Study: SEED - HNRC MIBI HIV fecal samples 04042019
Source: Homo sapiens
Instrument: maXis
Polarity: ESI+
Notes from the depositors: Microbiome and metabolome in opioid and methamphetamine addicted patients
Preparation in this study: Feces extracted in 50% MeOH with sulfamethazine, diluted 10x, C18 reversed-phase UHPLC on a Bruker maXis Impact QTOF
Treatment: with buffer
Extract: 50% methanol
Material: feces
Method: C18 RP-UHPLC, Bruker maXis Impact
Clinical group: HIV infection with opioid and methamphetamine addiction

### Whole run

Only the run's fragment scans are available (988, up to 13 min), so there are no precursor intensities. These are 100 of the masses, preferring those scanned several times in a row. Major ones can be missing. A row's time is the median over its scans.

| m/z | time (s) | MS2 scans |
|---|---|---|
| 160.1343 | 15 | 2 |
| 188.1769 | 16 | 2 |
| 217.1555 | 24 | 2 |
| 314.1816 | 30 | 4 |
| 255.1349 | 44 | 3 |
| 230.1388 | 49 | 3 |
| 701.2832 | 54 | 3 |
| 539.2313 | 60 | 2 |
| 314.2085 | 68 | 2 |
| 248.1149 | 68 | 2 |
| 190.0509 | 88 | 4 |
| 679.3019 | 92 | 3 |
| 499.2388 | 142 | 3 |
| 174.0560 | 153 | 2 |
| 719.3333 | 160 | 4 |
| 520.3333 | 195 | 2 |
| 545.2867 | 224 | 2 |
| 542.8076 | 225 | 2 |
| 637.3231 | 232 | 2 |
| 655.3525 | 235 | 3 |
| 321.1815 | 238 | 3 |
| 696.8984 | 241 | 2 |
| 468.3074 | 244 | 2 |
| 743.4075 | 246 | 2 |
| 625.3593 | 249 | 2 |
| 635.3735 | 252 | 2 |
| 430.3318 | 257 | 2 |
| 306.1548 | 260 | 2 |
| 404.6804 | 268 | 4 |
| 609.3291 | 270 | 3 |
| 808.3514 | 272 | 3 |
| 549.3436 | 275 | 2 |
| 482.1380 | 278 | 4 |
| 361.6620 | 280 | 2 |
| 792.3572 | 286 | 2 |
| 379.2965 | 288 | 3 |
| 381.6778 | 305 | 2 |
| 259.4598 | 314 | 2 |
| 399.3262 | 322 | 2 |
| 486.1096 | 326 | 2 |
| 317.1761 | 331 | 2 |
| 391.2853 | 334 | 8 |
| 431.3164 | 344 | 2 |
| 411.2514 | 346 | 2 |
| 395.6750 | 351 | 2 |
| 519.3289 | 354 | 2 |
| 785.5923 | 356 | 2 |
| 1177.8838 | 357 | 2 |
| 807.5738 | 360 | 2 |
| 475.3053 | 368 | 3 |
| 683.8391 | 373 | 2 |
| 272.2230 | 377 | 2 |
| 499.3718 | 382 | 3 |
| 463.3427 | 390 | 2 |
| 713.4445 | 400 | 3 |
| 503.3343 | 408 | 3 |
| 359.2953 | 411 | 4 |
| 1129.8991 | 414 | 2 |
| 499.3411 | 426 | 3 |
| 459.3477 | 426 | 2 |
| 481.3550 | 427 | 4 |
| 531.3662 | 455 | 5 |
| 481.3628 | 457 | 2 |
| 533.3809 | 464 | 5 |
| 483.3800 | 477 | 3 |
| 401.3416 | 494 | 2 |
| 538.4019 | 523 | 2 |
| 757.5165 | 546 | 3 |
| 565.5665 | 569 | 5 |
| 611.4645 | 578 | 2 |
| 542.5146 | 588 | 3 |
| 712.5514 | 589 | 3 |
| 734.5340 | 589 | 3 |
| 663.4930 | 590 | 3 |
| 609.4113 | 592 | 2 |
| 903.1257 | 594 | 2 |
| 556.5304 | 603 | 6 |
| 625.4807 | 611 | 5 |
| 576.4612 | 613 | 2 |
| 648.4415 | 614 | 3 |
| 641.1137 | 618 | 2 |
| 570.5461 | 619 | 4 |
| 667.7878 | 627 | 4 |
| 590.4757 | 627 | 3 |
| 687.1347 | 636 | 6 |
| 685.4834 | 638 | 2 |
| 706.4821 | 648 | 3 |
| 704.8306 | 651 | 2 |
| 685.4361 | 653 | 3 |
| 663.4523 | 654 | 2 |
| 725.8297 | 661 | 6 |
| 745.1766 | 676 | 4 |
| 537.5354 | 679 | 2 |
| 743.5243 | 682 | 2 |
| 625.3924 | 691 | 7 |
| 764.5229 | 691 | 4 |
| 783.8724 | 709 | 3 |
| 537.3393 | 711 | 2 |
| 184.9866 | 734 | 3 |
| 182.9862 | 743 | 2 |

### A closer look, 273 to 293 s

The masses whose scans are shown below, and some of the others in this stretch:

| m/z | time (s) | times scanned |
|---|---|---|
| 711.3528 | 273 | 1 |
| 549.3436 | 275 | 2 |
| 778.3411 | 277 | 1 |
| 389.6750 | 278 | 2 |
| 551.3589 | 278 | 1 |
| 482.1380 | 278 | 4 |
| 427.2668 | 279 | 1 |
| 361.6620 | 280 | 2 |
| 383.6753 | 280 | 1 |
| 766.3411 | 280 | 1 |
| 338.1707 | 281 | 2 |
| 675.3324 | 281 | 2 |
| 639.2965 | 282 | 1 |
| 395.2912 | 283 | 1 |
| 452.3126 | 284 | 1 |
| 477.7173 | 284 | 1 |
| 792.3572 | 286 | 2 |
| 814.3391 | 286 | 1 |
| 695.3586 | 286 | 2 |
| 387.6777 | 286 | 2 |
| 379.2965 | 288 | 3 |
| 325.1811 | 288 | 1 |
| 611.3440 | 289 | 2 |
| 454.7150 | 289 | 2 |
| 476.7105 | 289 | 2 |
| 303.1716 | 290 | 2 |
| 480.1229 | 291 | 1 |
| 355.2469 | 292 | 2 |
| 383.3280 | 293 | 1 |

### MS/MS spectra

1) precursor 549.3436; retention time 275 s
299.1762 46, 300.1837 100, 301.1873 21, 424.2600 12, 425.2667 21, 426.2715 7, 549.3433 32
Ion C32H45N4O4+, likely [M+H]+ of C32H44N4O4; structure open. A better scan would help confirm this. Estimated probability 0.89.
Fragment ions:
  m/z 424.2600 C25H34N3O3+
  m/z 549.3433 precursor

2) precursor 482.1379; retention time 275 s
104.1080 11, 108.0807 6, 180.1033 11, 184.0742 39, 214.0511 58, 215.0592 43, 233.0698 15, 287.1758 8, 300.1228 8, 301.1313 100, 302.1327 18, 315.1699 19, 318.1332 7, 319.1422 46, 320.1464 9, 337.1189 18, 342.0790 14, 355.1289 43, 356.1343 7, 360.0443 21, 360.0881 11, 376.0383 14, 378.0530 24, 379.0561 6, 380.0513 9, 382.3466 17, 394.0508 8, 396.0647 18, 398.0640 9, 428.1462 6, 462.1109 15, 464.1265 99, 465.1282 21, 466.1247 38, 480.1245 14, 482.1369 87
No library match. Formula: undetermined. Mass differences fit H2O to 464.1265. Low-mass fragments fit 104.1080 C5H14NO+.

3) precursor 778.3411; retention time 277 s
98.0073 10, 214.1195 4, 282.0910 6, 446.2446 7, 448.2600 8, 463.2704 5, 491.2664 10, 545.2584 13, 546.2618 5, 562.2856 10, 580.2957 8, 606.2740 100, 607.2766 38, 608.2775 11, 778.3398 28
Ion C39H52N7O6S2+, likely [M+H]+ of C39H51N7O6S2; structure open. Estimated probability 0.81. Class: Carboxylic acids and derivatives.
Fragment ions:
  m/z 98.0073 C4H4NS+
  m/z 214.1195 C9H16N3O3+
  m/z 778.3398 precursor
Possible structures for C39H51N7O6S2 [M+H]+ (probability):
  CC(C)(O)c1nc(CNC(=O)NC(CCN2CCOCC2)C(=O)NC(CCC(Cc2ccccc2)NC(=O)OCc2cncs2)Cc2ccccc2)cs1 (in silico): 0.16
  something else: 0.84

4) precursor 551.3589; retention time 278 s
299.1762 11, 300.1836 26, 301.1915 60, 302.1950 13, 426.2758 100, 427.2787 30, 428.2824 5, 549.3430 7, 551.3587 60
Tentative composition C32H47N4O4+. Estimated probability 0.50.
Fragment ions:
  m/z 426.2758 C25H36N3O3+
  m/z 551.3587 precursor

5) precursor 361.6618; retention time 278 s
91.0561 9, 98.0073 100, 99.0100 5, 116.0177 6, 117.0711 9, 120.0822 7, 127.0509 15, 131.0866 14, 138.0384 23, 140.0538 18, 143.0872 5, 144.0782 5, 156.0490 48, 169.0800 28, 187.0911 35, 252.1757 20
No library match. Formula: undetermined. Low-mass fragments fit 143.0872 C11H11+, 120.0822 C8H10N+, 117.0711 C9H9+.

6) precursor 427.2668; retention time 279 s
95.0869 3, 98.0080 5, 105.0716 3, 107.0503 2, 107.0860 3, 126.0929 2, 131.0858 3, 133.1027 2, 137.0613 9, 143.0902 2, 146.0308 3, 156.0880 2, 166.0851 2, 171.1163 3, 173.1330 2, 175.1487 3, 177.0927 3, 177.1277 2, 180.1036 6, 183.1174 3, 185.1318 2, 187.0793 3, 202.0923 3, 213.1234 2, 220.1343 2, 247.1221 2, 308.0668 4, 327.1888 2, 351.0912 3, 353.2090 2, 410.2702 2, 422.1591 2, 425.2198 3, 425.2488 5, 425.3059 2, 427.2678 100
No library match. Formula: undetermined. Low-mass fragments fit 133.1027 C10H13+, 95.0869 C7H11+.

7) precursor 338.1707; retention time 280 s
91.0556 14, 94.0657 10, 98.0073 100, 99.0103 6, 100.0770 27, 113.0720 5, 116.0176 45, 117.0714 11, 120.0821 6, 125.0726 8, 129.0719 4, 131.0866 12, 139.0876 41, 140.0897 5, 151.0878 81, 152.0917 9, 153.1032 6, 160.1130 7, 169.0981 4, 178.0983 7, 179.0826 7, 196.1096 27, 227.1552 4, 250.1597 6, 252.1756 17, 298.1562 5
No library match. Formula: undetermined. Low-mass fragments fit 131.0866 C10H11+, 120.0821 C8H10N+, 117.0714 C9H9+, 91.0556 C7H7+.

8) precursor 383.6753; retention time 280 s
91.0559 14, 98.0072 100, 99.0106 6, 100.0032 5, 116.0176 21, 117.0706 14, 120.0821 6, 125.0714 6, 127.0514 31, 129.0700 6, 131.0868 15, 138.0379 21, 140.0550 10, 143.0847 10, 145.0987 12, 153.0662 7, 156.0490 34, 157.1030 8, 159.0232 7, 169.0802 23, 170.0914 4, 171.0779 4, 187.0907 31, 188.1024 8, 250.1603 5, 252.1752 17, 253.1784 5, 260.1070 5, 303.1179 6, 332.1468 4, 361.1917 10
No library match. Formula: undetermined. Low-mass fragments fit 157.1030 C12H13+, 131.0868 C10H11+, 120.0821 C8H10N+, 100.0032 C3H2NO3+.

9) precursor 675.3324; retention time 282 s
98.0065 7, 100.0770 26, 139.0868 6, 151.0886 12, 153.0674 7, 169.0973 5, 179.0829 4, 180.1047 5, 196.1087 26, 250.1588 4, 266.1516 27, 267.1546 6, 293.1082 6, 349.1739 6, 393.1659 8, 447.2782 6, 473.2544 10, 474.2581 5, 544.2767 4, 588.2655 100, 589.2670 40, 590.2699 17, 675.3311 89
Tentative composition C36H47N6O5S+. Estimated probability 0.66.
Fragment ions:
  m/z 98.0065 C4H4NS+
  m/z 100.0770 C5H10NO+
  m/z 139.0868 C7H11N2O+
  m/z 151.0886 C8H11N2O+
  m/z 153.0674 C7H9N2O2+
  m/z 169.0973 C8H13N2O2+
  m/z 179.0829 C9H11N2O2+
  m/z 196.1087 C9H14N3O2+
  m/z 266.1516 C13H20N3O3+
  m/z 588.2655 C32H38N5O4S+
  m/z 675.3311 precursor

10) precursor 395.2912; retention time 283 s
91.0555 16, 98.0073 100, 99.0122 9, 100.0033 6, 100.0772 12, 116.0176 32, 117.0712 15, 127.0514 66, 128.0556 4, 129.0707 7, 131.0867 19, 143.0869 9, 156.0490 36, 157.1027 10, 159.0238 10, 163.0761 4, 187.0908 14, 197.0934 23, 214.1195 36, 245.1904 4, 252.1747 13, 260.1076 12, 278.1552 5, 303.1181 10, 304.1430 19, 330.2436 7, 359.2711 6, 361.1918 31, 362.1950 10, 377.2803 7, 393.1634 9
Tentative composition C22H39N2O4+. A better scan would help confirm this. Much of the strong signal is not assigned to this ion.

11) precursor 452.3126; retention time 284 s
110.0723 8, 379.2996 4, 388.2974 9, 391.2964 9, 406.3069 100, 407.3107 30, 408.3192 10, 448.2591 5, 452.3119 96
Ion C24H42N3O5+, likely [M+H]+ of C24H41N3O5; structure open. Estimated probability 0.77.
Fragment ions:
  m/z 110.0723 C5H8N3+
  m/z 379.2996 C22H39N2O3+
  m/z 388.2974 C23H38N3O2+
  m/z 391.2964 C23H39N2O3+
  m/z 406.3069 C23H40N3O3+
  m/z 452.3119 precursor
Possible structures for C24H41N3O5 [M+H]+ (probability):
  O=C(O)CCCCCCCCCCCCCCCCC(=O)NC(Cc1cnc[nH]1)C(=O)O (in silico): 0.17
  something else: 0.83

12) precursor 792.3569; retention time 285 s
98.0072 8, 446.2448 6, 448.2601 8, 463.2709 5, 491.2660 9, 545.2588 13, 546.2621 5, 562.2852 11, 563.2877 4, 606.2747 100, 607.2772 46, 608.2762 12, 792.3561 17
[M+H]+ of C40H53N7O6S2; best candidate, uncertain: CN(Cc1csc(C(C)(C)O)n1)C(=O)NC(CCN1CCOCC1)C(=O)NC(CCC(Cc1ccccc1)NC(=O)OCc1cncs1)Cc1ccccc1. Estimated probability 0.60. Class: Carboxylic acids and derivatives.
Fragment ions:
  m/z 98.0072 C4H4NS+
  m/z 792.3561 precursor
Possible structures for C40H53N7O6S2 [M+H]+ (probability):
  CN(Cc1csc(C(C)(C)O)n1)C(=O)NC(CCN1CCOCC1)C(=O)NC(CCC(Cc1ccccc1)NC(=O)OCc1cncs1)Cc1ccccc1: 0.60
  CC(CO)c1nc(CN(C)C(=O)NC(CCN2CCOCC2)C(=O)NC(CCC(Cc2ccccc2)NC(=O)OCc2cncs2)Cc2ccccc2)cs1 (in silico): 0.04
  something else: 0.36

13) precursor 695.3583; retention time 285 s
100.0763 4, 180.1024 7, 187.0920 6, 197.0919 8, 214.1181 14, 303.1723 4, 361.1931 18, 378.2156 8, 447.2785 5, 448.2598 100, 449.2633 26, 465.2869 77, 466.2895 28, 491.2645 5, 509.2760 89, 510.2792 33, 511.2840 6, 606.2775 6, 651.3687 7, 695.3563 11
Ion C36H51N6O6S+, likely [M+H]+ of C36H50N6O6S; structure open. Estimated probability 0.80.
Fragment ions:
  m/z 100.0763 C5H10NO+
  m/z 180.1024 C10H14NO2+
  m/z 187.0920 C8H15N2OS+
  m/z 303.1723 C17H23N2O3+
  m/z 606.2775 C32H40N5O5S+
  m/z 651.3687 C35H51N6O4S+
  m/z 695.3563 precursor
Possible structures for C36H50N6O6S [M+H]+ (probability):
  CN(Cc1csc(C(C)(C)O)n1)C(=O)NC(CCN1CCOCC1)C(=O)NC(CCC(Cc1ccccc1)NC(=O)O)Cc1ccccc1 (in silico): 0.14
  COCCN(C)C(=O)NC(CCN1CCOCC1)C(=O)NC(CCC(Cc1ccccc1)NC(=O)OCc1cncs1)Cc1ccccc1: 0.04
  something else: 0.82

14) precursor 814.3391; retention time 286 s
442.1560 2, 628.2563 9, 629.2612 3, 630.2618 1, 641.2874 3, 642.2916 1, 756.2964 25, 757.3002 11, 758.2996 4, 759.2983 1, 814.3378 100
Appears at about the same time as scan 12, and together they fit one molecule, C40H53N7O6S2, as [M+H]+ there and [M+Na]+ here. [M+Na]+ of C40H53N7O6S2; best candidate, uncertain: CN(Cc1csc(C(C)(C)O)n1)C(=O)NC(CCN1CCOCC1)C(=O)NC(CCC(Cc1ccccc1)NC(=O)OCc1cncs1)Cc1ccccc1. Estimated probability 0.70.
Possible structures for C40H53N7O6S2 [M+Na]+ (probability):
  CN(Cc1csc(C(C)(C)O)n1)C(=O)NC(CCN1CCOCC1)C(=O)NC(CCC(Cc1ccccc1)NC(=O)OCc1cncs1)Cc1ccccc1: 0.70
  something else: 0.30

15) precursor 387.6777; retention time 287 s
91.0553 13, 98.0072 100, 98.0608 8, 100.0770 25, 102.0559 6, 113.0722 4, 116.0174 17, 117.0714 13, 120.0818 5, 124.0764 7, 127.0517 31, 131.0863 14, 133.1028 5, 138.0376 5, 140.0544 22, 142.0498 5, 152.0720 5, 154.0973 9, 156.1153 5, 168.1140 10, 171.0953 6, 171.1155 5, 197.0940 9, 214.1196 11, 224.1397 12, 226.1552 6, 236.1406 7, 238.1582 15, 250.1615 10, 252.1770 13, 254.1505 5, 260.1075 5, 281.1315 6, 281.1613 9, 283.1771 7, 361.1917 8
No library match. Formula: undetermined. Low-mass fragments fit 117.0714 C9H9+, 102.0559 C4H8NO2+, 91.0553 C7H7+.

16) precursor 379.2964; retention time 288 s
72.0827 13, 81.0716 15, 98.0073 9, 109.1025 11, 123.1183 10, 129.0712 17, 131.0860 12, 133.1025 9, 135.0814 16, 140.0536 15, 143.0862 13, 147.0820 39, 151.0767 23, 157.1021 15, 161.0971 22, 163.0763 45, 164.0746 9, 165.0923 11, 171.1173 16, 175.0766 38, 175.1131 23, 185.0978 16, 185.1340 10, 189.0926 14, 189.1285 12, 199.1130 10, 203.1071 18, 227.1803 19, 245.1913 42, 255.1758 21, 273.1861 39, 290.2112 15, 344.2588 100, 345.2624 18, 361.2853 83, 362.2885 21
Tentative composition C22H39N2O3+. Estimated probability 0.54.
Fragment ions:
  m/z 72.0827 C4H10N+
  m/z 81.0716 C6H9+
  m/z 109.1025 C8H13+
  m/z 123.1183 C9H15+
  m/z 129.0712 C10H9+
  m/z 131.0860 C10H11+
  m/z 133.1025 C10H13+
  m/z 135.0814 C9H11O+
  m/z 143.0862 C11H11+
  m/z 147.0820 C10H11O+
  m/z 151.0767 C9H11O2+
  m/z 157.1021 C12H13+
  m/z 161.0971 C11H13O+
  m/z 163.0763 C10H11O2+
  m/z 165.0923 C10H13O2+
  m/z 171.1173 C13H15+
  m/z 175.0766 C11H11O2+
  m/z 175.1131 C12H15O+
  m/z 185.0978 C13H13O+
  m/z 185.1340 C14H17+
  m/z 189.0926 C12H13O2+
  m/z 189.1285 C13H17O+
  m/z 199.1130 C14H15O+
  m/z 203.1071 C13H15O2+
  m/z 245.1913 C17H25O+
  m/z 290.2112 C18H28NO2+
  m/z 344.2588 C22H34NO2+
  m/z 361.2853 C22H37N2O2+

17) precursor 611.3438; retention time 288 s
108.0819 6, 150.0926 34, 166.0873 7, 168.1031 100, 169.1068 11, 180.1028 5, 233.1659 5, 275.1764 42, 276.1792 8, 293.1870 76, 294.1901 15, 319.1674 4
Tentative composition C33H47N4O7+. Estimated probability 0.85. Class: Tetrapyrroles and derivatives.
Fragment ions:
  m/z 108.0819 C7H10N+
  m/z 150.0926 C9H12NO+
  m/z 166.0873 C9H12NO2+
  m/z 168.1031 C9H14NO2+
  m/z 180.1028 C10H14NO2+
  m/z 233.1659 C14H21N2O+
  m/z 275.1764 C16H23N2O2+
  m/z 319.1674 C17H23N2O4+

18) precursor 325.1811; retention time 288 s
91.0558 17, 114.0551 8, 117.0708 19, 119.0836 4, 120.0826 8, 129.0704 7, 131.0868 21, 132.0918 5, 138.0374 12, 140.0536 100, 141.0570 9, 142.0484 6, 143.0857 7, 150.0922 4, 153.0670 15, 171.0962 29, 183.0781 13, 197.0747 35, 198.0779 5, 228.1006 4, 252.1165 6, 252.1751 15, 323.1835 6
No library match. Formula: undetermined. Low-mass fragments fit 131.0868 C10H11+, 91.0558 C7H7+. Commonly read as 91.0558 (benzyl or tropylium), though other structures fit.

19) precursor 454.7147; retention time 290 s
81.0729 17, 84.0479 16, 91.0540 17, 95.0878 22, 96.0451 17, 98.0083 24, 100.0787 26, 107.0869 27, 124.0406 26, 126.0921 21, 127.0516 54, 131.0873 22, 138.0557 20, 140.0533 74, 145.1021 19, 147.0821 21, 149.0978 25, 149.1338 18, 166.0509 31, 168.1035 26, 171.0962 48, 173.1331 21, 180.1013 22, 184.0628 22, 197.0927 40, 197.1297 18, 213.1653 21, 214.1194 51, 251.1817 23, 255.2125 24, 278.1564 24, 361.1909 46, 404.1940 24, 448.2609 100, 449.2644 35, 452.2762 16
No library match. Formula: undetermined. Low-mass fragments fit 149.1338 C11H17+, 131.0873 C10H11+, 107.0869 C8H11+, 95.0878 C7H11+.

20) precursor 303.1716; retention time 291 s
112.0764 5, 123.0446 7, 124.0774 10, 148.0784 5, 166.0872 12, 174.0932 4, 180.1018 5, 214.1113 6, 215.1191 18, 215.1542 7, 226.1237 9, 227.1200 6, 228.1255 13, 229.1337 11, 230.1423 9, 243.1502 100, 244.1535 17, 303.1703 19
Tentatively CCC1=C(C)C(=O)NC1=Cc1[nH]c(C)c(CCC(=O)O)c1C or a related isomer (C17H22N2O3, [M+H]+). Estimated probability 0.51.
Fragment ions:
  m/z 112.0764 C6H10NO+
  m/z 123.0446 C7H7O2+
  m/z 124.0774 C7H10NO+
  m/z 148.0784 C9H10NO+
  m/z 166.0872 C9H12NO2+
  m/z 174.0932 C11H12NO+
  m/z 180.1018 C10H14NO2+
  m/z 215.1191 C13H15N2O+
  m/z 215.1542 C14H19N2+
  m/z 226.1237 C15H16NO+
  m/z 227.1200 C14H15N2O+
  m/z 229.1337 C14H17N2O+
  m/z 243.1502 C15H19N2O+
  m/z 303.1703 precursor
Possible structures for C17H22N2O3 [M+H]+ (probability):
  CCC1=C(C)C(=O)NC1=Cc1[nH]c(C)c(CCC(=O)O)c1C: 0.20
  CCC1=C(CC)C(=Cc2[nH]cc(CCC(=O)O)c2C)NC1=O: 0.04
  CCC1=C(C)C(=O)NC1=Cc1cc(C)c(CCCC(=O)O)[nH]1: 0.03
  something else: 0.73

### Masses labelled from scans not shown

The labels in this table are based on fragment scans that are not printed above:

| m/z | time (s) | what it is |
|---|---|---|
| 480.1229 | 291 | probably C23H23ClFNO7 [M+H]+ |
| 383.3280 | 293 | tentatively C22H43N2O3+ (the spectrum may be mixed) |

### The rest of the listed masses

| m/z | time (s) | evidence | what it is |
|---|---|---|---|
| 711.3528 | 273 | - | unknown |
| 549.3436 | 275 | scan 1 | probably C32H44N4O4 [M+H]+ |
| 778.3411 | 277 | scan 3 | probably C39H51N7O6S2 [M+H]+ |
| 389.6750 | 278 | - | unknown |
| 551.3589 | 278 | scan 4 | tentatively C32H47N4O4+ |
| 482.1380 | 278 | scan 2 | unknown |
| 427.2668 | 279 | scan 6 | unknown |
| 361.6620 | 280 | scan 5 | unknown |
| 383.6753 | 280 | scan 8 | unknown |
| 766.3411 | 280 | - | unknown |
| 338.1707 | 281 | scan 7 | unknown |
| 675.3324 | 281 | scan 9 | tentatively C36H47N6O5S+ |
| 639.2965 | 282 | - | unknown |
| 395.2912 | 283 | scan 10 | tentatively C22H39N2O4+ (the spectrum may be mixed) |
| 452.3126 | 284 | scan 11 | probably C24H41N3O5 [M+H]+ |
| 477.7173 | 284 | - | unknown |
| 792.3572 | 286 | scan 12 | tentatively CN(Cc1csc(C(C)(C)O)n1)C(=O)NC(CCN1CCOCC1)C(=O)NC(CCC(Cc1ccccc1)NC(=O)OCc1cncs1)Cc1ccccc1, C40H53N7O6S2 [M+H]+ |
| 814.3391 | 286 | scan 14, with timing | probably [M+Na]+ of the molecule that gives 792.3572 (C40H53N7O6S2) |
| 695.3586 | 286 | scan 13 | probably C36H50N6O6S [M+H]+ |
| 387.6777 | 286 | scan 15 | unknown |
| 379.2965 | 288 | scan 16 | tentatively C22H39N2O3+ |
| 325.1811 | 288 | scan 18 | unknown |
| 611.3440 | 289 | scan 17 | tentatively C33H47N4O7+ |
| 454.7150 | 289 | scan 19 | unknown |
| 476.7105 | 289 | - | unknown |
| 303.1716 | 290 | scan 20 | tentatively CCC1=C(C)C(=O)NC1=Cc1[nH]c(C)c(CCC(=O)O)c1C or an isomer, C17H22N2O3 [M+H]+ |
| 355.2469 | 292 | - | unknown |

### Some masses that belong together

- At 286 s, 2 masses probably come from one molecule, tentatively CN(Cc1csc(C(C)(C)O)n1)C(=O)NC(CCN1CCOCC1)C(=O)NC(CCC(Cc1ccccc1)NC(=O)OCc1cncs1)Cc1ccccc1 (C40H53N7O6S2): 792.3572 [M+H]+ and 814.3391 [M+Na]+.